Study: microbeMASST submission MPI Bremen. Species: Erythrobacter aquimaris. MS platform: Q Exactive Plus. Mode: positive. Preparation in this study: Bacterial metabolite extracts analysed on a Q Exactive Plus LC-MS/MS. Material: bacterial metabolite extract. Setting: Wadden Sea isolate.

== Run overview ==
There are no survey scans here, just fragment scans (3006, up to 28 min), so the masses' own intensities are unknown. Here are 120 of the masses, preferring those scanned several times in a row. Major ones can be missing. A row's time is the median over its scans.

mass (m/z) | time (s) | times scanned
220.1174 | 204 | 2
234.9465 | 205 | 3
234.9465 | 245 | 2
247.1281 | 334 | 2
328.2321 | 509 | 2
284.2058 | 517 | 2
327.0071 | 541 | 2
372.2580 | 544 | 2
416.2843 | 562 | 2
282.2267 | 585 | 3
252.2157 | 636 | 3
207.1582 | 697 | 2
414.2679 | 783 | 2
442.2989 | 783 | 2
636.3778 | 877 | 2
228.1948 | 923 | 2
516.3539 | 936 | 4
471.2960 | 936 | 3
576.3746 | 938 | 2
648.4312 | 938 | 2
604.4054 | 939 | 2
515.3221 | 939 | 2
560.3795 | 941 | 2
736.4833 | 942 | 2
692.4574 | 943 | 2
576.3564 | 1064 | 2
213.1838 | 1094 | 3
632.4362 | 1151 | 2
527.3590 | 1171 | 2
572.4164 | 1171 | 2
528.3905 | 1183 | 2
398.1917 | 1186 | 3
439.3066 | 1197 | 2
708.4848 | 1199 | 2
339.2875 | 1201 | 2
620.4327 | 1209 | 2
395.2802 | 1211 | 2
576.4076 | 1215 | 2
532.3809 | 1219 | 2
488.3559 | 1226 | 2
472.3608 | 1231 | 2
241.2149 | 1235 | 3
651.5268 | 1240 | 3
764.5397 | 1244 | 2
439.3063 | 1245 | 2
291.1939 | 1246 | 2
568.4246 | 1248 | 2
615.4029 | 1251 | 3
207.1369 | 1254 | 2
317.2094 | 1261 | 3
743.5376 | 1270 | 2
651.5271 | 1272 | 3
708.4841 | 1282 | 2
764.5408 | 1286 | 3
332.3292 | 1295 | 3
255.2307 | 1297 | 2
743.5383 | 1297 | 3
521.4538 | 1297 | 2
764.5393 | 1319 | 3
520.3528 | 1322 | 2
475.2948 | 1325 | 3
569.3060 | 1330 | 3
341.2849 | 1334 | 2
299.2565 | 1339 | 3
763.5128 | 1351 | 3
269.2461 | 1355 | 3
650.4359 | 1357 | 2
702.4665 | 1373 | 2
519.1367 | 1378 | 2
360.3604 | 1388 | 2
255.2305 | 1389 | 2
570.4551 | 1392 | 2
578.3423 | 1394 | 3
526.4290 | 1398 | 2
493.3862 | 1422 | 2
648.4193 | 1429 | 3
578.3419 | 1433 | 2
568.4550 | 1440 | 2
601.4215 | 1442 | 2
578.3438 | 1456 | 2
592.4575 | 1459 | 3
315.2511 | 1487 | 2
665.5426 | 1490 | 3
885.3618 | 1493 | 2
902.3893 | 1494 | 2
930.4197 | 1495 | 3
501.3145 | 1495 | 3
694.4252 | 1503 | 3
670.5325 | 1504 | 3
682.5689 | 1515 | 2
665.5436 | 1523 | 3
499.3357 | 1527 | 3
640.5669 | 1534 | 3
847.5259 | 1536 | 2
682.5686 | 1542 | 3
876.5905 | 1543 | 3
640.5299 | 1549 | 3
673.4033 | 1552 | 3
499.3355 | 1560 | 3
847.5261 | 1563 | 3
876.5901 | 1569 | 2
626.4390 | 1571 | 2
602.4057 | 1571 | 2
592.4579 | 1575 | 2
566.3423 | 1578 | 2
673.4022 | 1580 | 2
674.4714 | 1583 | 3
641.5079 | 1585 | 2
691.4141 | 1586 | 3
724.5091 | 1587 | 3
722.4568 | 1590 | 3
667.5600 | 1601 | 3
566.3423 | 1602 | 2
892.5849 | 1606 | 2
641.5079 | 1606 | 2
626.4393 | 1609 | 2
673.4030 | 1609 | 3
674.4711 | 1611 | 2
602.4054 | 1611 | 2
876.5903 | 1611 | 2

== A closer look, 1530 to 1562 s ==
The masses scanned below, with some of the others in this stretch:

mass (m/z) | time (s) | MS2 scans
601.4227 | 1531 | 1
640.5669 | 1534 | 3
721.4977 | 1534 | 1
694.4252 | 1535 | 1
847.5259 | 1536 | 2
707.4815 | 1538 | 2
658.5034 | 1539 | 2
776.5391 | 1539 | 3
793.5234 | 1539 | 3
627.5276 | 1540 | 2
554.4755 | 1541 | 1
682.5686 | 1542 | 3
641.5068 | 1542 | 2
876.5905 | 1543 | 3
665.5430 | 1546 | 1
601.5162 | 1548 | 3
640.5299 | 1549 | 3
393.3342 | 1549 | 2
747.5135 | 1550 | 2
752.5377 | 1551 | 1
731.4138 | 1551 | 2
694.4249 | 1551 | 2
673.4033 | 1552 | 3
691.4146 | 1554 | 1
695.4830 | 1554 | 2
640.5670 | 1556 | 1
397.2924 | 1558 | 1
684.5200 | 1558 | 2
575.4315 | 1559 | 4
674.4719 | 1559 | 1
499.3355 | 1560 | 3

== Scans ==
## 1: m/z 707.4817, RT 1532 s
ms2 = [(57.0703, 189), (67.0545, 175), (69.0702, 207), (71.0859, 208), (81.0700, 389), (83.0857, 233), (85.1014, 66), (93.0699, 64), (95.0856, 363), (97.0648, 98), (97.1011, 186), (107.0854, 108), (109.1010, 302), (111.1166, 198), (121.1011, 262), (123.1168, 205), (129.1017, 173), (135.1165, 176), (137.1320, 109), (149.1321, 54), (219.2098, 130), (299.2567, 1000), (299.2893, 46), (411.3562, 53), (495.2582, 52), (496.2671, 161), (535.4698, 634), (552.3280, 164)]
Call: By mass alone: 149.1321 C11H17+, 137.1320 C10H17+, 135.1165 C10H15+, 123.1168 C9H15+, 121.1011 C9H13+, 111.1166 C8H15+, 109.1010 C8H13+, 107.0854 C8H11+, 97.1011 C7H13+, 97.0648 C6H9O+, 95.0856 C7H11+, 93.0699 C7H9+, 85.1014 C6H13+, 83.0857 C6H11+, 81.0700 C6H9+, 71.0859 C5H11+, 69.0702 C5H9+, 67.0545 C5H7+, 57.0703 C4H9+. Tentative formulas, best first: C39H67N2O9+, score 0.10.

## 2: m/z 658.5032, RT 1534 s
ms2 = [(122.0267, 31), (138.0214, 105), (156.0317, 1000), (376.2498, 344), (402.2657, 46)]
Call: Best ion formula, uncertain: C36H69N2O8+. What was isolated is the M+1 isotope of that ion. Confidence 0.62.

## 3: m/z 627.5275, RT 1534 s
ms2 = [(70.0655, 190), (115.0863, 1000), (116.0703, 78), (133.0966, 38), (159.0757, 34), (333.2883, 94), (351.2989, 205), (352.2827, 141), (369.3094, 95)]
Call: Likely formula C36H70N2O6 ([M+H]+, ion C36H71N2O6+). Confidence 0.92. Likely class: Carboxylic acids and derivatives.
Assigned peaks: 70.0655: C4H8N+; 115.0863: C5H11N2O+; 116.0703: C5H10NO2+; 333.2883: C21H37N2O+; 351.2989: C21H39N2O2+; 352.2827: C21H38NO3+; 369.3094: C21H41N2O3+

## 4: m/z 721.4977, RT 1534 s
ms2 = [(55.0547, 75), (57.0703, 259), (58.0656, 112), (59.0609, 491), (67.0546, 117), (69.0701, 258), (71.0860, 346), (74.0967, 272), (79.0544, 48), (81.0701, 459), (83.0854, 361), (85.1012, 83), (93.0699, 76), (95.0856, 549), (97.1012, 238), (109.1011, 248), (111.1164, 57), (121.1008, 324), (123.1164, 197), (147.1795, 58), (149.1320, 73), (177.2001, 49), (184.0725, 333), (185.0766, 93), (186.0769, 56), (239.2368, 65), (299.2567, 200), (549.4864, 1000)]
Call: By mass alone: 149.1320 C11H17+, 123.1164 C9H15+, 121.1008 C9H13+, 111.1164 C8H15+, 109.1011 C8H13+, 97.1012 C7H13+, 95.0856 C7H11+, 93.0699 C7H9+, 85.1012 C6H13+, 83.0854 C6H11+, 81.0701 C6H9+, 74.0967 C4H12N+, 71.0860 C5H11+, 69.0701 C5H9+, 67.0546 C5H7+, 59.0609 C2H7N2+, 58.0656 C3H8N+, 57.0703 C4H9+, 55.0547 C4H7+.

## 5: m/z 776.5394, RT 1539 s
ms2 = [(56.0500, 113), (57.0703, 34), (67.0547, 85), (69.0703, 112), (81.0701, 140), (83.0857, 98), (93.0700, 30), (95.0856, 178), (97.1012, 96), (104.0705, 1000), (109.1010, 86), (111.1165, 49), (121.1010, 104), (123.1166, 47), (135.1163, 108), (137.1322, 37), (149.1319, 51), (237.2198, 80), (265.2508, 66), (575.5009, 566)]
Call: By mass alone: 149.1319 C11H17+, 135.1163 C10H15+, 121.1010 C9H13+, 109.1010 C8H13+, 104.0705 C4H10NO2+, 97.1012 C7H13+, 95.0856 C7H11+, 83.0857 C6H11+, 81.0701 C6H9+, 69.0703 C5H9+, 67.0547 C5H7+, 56.0500 C3H6N+.

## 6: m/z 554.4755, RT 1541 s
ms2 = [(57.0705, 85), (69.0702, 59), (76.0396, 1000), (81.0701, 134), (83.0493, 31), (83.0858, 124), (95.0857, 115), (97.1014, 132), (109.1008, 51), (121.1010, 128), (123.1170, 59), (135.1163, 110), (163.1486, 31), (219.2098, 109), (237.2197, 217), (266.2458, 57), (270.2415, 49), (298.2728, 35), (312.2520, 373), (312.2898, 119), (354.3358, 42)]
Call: Likely formula C33H63NO5 ([M+H]+, ion C33H64NO5+). Confidence 0.99. Likely class: Carboxylic acids and derivatives.
Assigned peaks: 57.0705: C4H9+; 69.0702: C5H9+; 76.0396: C2H6NO2+; 81.0701: C6H9+; 83.0858: C6H11+; 95.0857: C7H11+; 97.1014: C7H13+; 109.1008: C8H13+; 121.1010: C9H13+; 123.1170: C9H15+; 135.1163: C10H15+; 219.2098: C16H27+; 270.2415: C16H32NO2+; 312.2520: C18H34NO3+; 312.2898: C19H38NO2+; 354.3358: C22H44NO2+
Possible structures for C33H63NO5 [M+H]+ (probability): Topostin B-553, CCCCCCCCCCCCCC(CC(=O)NCC(=O)O)OC(=O)CCCCCCCCCCCC(C)C 0.15; CC(C)CCCCCCCCCCCC(=O)OC(CCCCCCCCCCC(C)C)CC(=O)NCC(=O)O 0.12; other 0.73

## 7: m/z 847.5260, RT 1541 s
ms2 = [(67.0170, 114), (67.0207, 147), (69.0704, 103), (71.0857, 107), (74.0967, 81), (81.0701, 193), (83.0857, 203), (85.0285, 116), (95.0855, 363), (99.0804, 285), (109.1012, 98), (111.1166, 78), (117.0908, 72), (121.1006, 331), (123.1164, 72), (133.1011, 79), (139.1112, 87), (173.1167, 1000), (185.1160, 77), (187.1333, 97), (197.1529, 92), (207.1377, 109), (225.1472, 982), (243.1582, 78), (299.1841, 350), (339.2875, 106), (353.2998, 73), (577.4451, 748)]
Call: By mass alone: 133.1011 C10H13+, 123.1164 C9H15+, 121.1006 C9H13+, 117.0908 C6H13O2+, 111.1166 C8H15+, 109.1012 C8H13+, 99.0804 C6H11O+, 95.0855 C7H11+, 85.0285 C4H5O2+, 83.0857 C6H11+, 81.0701 C6H9+, 74.0967 C4H12N+, 71.0857 C5H11+, 69.0704 C5H9+.

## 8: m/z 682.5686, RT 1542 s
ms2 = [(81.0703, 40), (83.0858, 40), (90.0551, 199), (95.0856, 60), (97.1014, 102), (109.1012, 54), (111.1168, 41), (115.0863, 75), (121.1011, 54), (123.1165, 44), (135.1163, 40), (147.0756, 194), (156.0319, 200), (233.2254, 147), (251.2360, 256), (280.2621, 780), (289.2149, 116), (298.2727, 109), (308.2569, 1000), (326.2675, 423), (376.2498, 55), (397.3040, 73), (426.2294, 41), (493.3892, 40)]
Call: Best ion formula, uncertain: C39H76N3O6+. Another ion of the same compound would help confirm this. Confidence 0.85.
Assigned peaks: 90.0551: C3H8NO2+; 95.0856: C7H11+; 97.1014: C7H13+; 109.1012: C8H13+; 111.1168: C8H15+; 115.0863: C5H11N2O+; 121.1011: C9H13+; 123.1165: C9H15+; 135.1163: C10H15+; 147.0756: C5H11N2O3+; 233.2254: C17H29+; 251.2360: C17H31O+; 280.2621: C18H34NO+; 289.2149: C19H29O2+; 298.2727: C18H36NO2+; 308.2569: C19H34NO2+; 326.2675: C19H36NO3+; 397.3040: C22H41N2O4+

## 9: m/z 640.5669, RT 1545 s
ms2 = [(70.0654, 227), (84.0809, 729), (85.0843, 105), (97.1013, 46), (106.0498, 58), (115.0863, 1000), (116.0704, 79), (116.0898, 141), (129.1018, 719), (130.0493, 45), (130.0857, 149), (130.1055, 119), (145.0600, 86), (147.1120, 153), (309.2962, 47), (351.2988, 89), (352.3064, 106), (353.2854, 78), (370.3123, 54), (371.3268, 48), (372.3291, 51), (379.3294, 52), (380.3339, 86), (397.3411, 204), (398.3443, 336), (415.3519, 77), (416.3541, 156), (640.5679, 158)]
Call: Likely formula C38H74N2O5 ([M+H]+, ion C38H75N2O5+). Confidence 0.92. Likely class: Carboxylic acids and derivatives. What was isolated is the M+1 isotope of that ion.

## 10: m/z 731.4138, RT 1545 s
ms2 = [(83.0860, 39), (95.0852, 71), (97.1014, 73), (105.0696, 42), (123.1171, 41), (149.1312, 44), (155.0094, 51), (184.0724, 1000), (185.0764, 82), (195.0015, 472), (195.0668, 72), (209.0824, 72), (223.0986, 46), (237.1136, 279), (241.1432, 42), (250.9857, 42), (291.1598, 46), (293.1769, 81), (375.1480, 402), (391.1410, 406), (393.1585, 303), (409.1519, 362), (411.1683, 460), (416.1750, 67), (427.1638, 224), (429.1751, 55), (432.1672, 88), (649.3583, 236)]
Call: By mass alone: 97.1014 C7H13+, 95.0852 C7H11+.

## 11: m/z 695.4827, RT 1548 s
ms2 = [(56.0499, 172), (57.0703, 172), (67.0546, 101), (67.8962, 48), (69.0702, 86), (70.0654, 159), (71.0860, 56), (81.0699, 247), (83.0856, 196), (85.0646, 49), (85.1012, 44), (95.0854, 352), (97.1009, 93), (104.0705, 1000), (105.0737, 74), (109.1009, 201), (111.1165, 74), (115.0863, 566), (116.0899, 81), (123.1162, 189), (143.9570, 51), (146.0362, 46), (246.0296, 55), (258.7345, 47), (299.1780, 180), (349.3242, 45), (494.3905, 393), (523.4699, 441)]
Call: By mass alone: 123.1162 C9H15+, 115.0863 C5H11N2O+, 111.1165 C8H15+, 109.1009 C8H13+, 104.0705 C4H10NO2+, 97.1009 C7H13+, 95.0854 C7H11+, 83.0856 C6H11+, 81.0699 C6H9+, 71.0860 C5H11+, 70.0654 C4H8N+, 69.0702 C5H9+, 67.0546 C5H7+, 57.0703 C4H9+, 56.0499 C3H6N+. Often a marker: 70.0654 (proline immonium); isomers are possible. Tentative formulas, best first: C35H71N2O9S+, score 0.28.

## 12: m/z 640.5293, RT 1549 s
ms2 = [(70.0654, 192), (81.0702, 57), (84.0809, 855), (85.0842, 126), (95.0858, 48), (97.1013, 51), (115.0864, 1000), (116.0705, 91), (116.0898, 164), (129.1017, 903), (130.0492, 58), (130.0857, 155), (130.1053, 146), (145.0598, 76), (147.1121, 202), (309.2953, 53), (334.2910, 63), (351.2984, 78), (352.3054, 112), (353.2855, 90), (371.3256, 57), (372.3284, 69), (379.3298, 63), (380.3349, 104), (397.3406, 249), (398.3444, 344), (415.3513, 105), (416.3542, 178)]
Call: Best ion formula, uncertain: C37H71N2O6+. What was isolated is the M+1 isotope of that ion. Confidence 0.75.

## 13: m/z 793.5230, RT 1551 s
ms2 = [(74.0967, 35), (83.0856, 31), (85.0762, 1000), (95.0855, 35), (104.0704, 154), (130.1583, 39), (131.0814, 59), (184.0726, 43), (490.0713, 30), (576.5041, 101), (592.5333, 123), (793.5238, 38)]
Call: By mass alone: 131.0814 C5H11N2O2+, 104.0704 C4H10NO2+, 85.0762 C4H9N2+.

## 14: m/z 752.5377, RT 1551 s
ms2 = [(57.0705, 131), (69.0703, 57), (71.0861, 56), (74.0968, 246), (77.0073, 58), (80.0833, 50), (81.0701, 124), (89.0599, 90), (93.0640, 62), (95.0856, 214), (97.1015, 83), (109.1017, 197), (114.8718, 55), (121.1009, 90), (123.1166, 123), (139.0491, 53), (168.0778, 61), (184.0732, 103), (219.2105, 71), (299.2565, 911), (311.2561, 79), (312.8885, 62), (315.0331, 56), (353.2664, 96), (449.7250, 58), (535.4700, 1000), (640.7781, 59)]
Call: Best ion formula, uncertain: C39H79NO10P+. Confidence 0.74.
Assigned peaks: 57.0705: C4H9+; 69.0703: C5H9+; 71.0861: C5H11+; 81.0701: C6H9+; 95.0856: C7H11+; 97.1015: C7H13+; 109.1017: C8H13+; 121.1009: C9H13+; 123.1166: C9H15+; 168.0778: C5H15NO3P+; 184.0732: C5H15NO4P+; 219.2105: C16H27+; 299.2565: C18H35O3+; 311.2561: C19H35O3+; 353.2664: C21H37O4+; 535.4700: C34H63O4+

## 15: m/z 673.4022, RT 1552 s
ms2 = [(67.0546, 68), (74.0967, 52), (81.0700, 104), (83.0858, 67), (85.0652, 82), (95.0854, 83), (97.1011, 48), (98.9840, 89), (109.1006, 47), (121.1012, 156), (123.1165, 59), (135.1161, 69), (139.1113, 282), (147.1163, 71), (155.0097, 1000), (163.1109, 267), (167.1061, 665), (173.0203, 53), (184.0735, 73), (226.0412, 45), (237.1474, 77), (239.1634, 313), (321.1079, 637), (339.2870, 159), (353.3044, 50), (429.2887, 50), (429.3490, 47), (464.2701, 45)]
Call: By mass alone: 147.1163 C11H15+, 139.1113 C9H15O+, 135.1161 C10H15+, 123.1165 C9H15+, 121.1012 C9H13+, 95.0854 C7H11+, 85.0652 C5H9O+, 83.0858 C6H11+, 81.0700 C6H9+, 74.0967 C4H12N+, 67.0546 C5H7+. Tentative formulas, best first: C40H58NaO7+, score 0.09.

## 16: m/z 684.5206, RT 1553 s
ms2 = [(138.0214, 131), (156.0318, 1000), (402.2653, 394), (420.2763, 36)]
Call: Likely formula C39H73NO6S ([M+H]+, ion C39H74NO6S+). Confidence 0.73.
Assigned peaks: 138.0214: C3H8NO3S+; 156.0318: C3H10NO4S+; 402.2653: C21H40NO4S+
Possible structures for C39H73NO6S [M+H]+ (probability): CCCCCCCCC=CCCCCCCCC(=O)NC(COC(=O)CCCCCCCC=CCCCCCCCC)CS(=O)(=O)O (in silico) 0.08; CCCCCCCCC=CCCCCCCCC(=O)N(CC(O)CS(=O)(=O)O)C(=O)CCCCCCCC=CCCCCCCCC (in silico) 0.03; other 0.89

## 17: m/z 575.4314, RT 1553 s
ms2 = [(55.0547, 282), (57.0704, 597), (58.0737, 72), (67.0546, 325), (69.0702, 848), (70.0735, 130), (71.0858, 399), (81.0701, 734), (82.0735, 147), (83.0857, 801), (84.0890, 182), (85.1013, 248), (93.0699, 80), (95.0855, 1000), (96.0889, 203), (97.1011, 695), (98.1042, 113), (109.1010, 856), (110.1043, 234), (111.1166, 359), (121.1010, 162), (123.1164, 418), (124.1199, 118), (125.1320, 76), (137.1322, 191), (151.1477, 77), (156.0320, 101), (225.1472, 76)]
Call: Best ion formula, uncertain: C32H63O6S+. Another ion of the same compound would help confirm this. Confidence 0.78.
Assigned peaks: 55.0547: C4H7+; 57.0704: C4H9+; 67.0546: C5H7+; 69.0702: C5H9+; 71.0858: C5H11+; 81.0701: C6H9+; 83.0857: C6H11+; 85.1013: C6H13+; 93.0699: C7H9+; 95.0855: C7H11+; 97.1011: C7H13+; 109.1010: C8H13+; 111.1166: C8H15+; 121.1010: C9H13+; 123.1164: C9H15+; 125.1320: C9H17+; 137.1322: C10H17+; 151.1477: C11H19+; 225.1472: C13H21O3+

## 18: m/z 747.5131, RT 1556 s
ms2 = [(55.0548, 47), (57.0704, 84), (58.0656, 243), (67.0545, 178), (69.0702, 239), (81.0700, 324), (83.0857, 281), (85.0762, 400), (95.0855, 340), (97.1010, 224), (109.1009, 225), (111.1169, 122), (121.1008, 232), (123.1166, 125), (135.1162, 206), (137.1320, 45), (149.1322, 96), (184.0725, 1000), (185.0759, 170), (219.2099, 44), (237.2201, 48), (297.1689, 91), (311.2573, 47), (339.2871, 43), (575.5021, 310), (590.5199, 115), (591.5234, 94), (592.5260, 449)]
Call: By mass alone: 149.1322 C11H17+, 135.1162 C10H15+, 123.1166 C9H15+, 121.1008 C9H13+, 111.1169 C8H15+, 109.1009 C8H13+, 97.1010 C7H13+, 95.0855 C7H11+, 85.0762 C4H9N2+, 83.0857 C6H11+, 81.0700 C6H9+, 69.0702 C5H9+, 67.0545 C5H7+, 58.0656 C3H8N+, 57.0704 C4H9+.

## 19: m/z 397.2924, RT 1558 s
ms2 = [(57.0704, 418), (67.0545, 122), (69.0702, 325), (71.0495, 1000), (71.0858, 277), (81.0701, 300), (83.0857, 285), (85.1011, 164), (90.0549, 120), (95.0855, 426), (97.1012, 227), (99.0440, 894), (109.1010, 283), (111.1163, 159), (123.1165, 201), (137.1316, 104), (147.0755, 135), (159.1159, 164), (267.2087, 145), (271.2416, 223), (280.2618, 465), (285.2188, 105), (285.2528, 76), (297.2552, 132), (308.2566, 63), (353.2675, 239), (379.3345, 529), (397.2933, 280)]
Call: Best ion formula, uncertain: C23H41O5+. Confidence 0.59.
Assigned peaks: 57.0704: C4H9+; 67.0545: C5H7+; 69.0702: C5H9+; 71.0495: C4H7O+; 71.0858: C5H11+; 81.0701: C6H9+; 83.0857: C6H11+; 85.1011: C6H13+; 95.0855: C7H11+; 97.1012: C7H13+; 99.0440: C5H7O2+; 109.1010: C8H13+; 111.1163: C8H15+; 123.1165: C9H15+; 137.1316: C10H17+; 159.1159: C12H15+; 271.2416: C20H31+; 353.2675: C21H37O4+ loss of C2H4O; 397.2933: C23H41O5+ precursor

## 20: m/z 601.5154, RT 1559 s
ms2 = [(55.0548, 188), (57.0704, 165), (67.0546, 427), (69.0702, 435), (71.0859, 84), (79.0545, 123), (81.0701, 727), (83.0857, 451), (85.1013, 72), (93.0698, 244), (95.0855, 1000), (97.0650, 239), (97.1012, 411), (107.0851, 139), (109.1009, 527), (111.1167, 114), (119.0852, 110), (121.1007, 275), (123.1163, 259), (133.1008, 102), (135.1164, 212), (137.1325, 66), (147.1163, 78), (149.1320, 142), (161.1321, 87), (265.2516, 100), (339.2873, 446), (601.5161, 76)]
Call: Ion formula C39H69O4+; adduct and structure open. Confidence 1.00.
Assigned peaks: 55.0548: C4H7+; 57.0704: C4H9+; 67.0546: C5H7+; 69.0702: C5H9+; 71.0859: C5H11+; 79.0545: C6H7+; 81.0701: C6H9+; 83.0857: C6H11+; 85.1013: C6H13+; 93.0698: C7H9+; 95.0855: C7H11+; 97.0650: C6H9O+; 97.1012: C7H13+; 107.0851: C8H11+; 109.1009: C8H13+; 111.1167: C8H15+; 119.0852: C9H11+; 121.1007: C9H13+; 123.1163: C9H15+; 133.1008: C10H13+; 135.1164: C10H15+; 137.1325: C10H17+; 147.1163: C11H15+; 149.1320: C11H17+; 161.1321: C12H17+; 265.2516: C18H33O+; 339.2873: C21H39O3+; 601.5161: C39H69O4+ precursor

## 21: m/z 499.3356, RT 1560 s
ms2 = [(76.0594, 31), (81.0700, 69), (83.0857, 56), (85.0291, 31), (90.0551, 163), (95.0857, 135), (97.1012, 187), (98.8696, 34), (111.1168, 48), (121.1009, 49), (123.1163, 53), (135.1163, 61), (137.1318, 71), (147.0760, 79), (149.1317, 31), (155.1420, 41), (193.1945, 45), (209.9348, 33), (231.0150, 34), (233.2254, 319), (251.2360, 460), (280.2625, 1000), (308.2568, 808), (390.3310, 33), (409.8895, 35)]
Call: By mass alone: 147.0760 C5H11N2O3+, 137.1318 C10H17+, 135.1163 C10H15+, 123.1163 C9H15+, 97.1012 C7H13+, 95.0857 C7H11+, 90.0551 C3H8NO2+, 83.0857 C6H11+, 81.0700 C6H9+. Tentative formulas, best first: C26H47N2O7+, score 0.21.

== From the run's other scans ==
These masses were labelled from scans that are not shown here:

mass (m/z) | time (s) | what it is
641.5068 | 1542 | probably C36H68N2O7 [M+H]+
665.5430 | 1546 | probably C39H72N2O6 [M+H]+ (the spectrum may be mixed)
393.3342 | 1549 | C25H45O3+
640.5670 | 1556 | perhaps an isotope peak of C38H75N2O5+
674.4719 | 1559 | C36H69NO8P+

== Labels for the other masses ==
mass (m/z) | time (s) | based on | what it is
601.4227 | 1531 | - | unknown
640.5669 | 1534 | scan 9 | perhaps an isotope peak of C38H75N2O5+
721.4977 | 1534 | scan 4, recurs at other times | unknown (perhaps background, or a peak's tail)
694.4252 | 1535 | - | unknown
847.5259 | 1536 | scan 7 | unknown
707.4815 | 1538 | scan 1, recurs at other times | unknown (perhaps background, or a peak's tail)
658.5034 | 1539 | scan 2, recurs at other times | perhaps an isotope peak of C36H69N2O8+ (perhaps background, or a peak's tail)
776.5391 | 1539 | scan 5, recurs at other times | unknown (perhaps background, or a peak's tail)
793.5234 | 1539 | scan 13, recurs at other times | unknown (perhaps background, or a peak's tail)
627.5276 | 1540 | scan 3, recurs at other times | probably C36H70N2O6 [M+H]+ (perhaps background, or a peak's tail)
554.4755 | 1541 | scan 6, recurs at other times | probably C33H63NO5 [M+H]+ (perhaps background, or a peak's tail)
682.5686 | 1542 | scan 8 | tentatively C39H76N3O6+
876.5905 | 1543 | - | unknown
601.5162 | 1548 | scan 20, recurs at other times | C39H69O4+ (perhaps background, or a peak's tail)
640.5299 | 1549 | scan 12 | perhaps an isotope peak of C37H71N2O6+
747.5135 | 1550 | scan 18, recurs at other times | unknown (perhaps background, or a peak's tail)
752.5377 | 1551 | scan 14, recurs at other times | tentatively C39H79NO10P+ (perhaps background, or a peak's tail)
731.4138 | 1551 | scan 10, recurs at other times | unknown (perhaps background, or a peak's tail)
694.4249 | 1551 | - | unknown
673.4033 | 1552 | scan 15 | unknown
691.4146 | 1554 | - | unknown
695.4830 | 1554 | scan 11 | unknown
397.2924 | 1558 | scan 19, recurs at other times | tentatively C23H41O5+ (perhaps background, or a peak's tail)
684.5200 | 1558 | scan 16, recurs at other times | probably C39H73NO6S [M+H]+ (perhaps background, or a peak's tail)
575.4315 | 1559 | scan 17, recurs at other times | tentatively C32H63O6S+ (perhaps background, or a peak's tail)
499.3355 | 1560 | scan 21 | unknown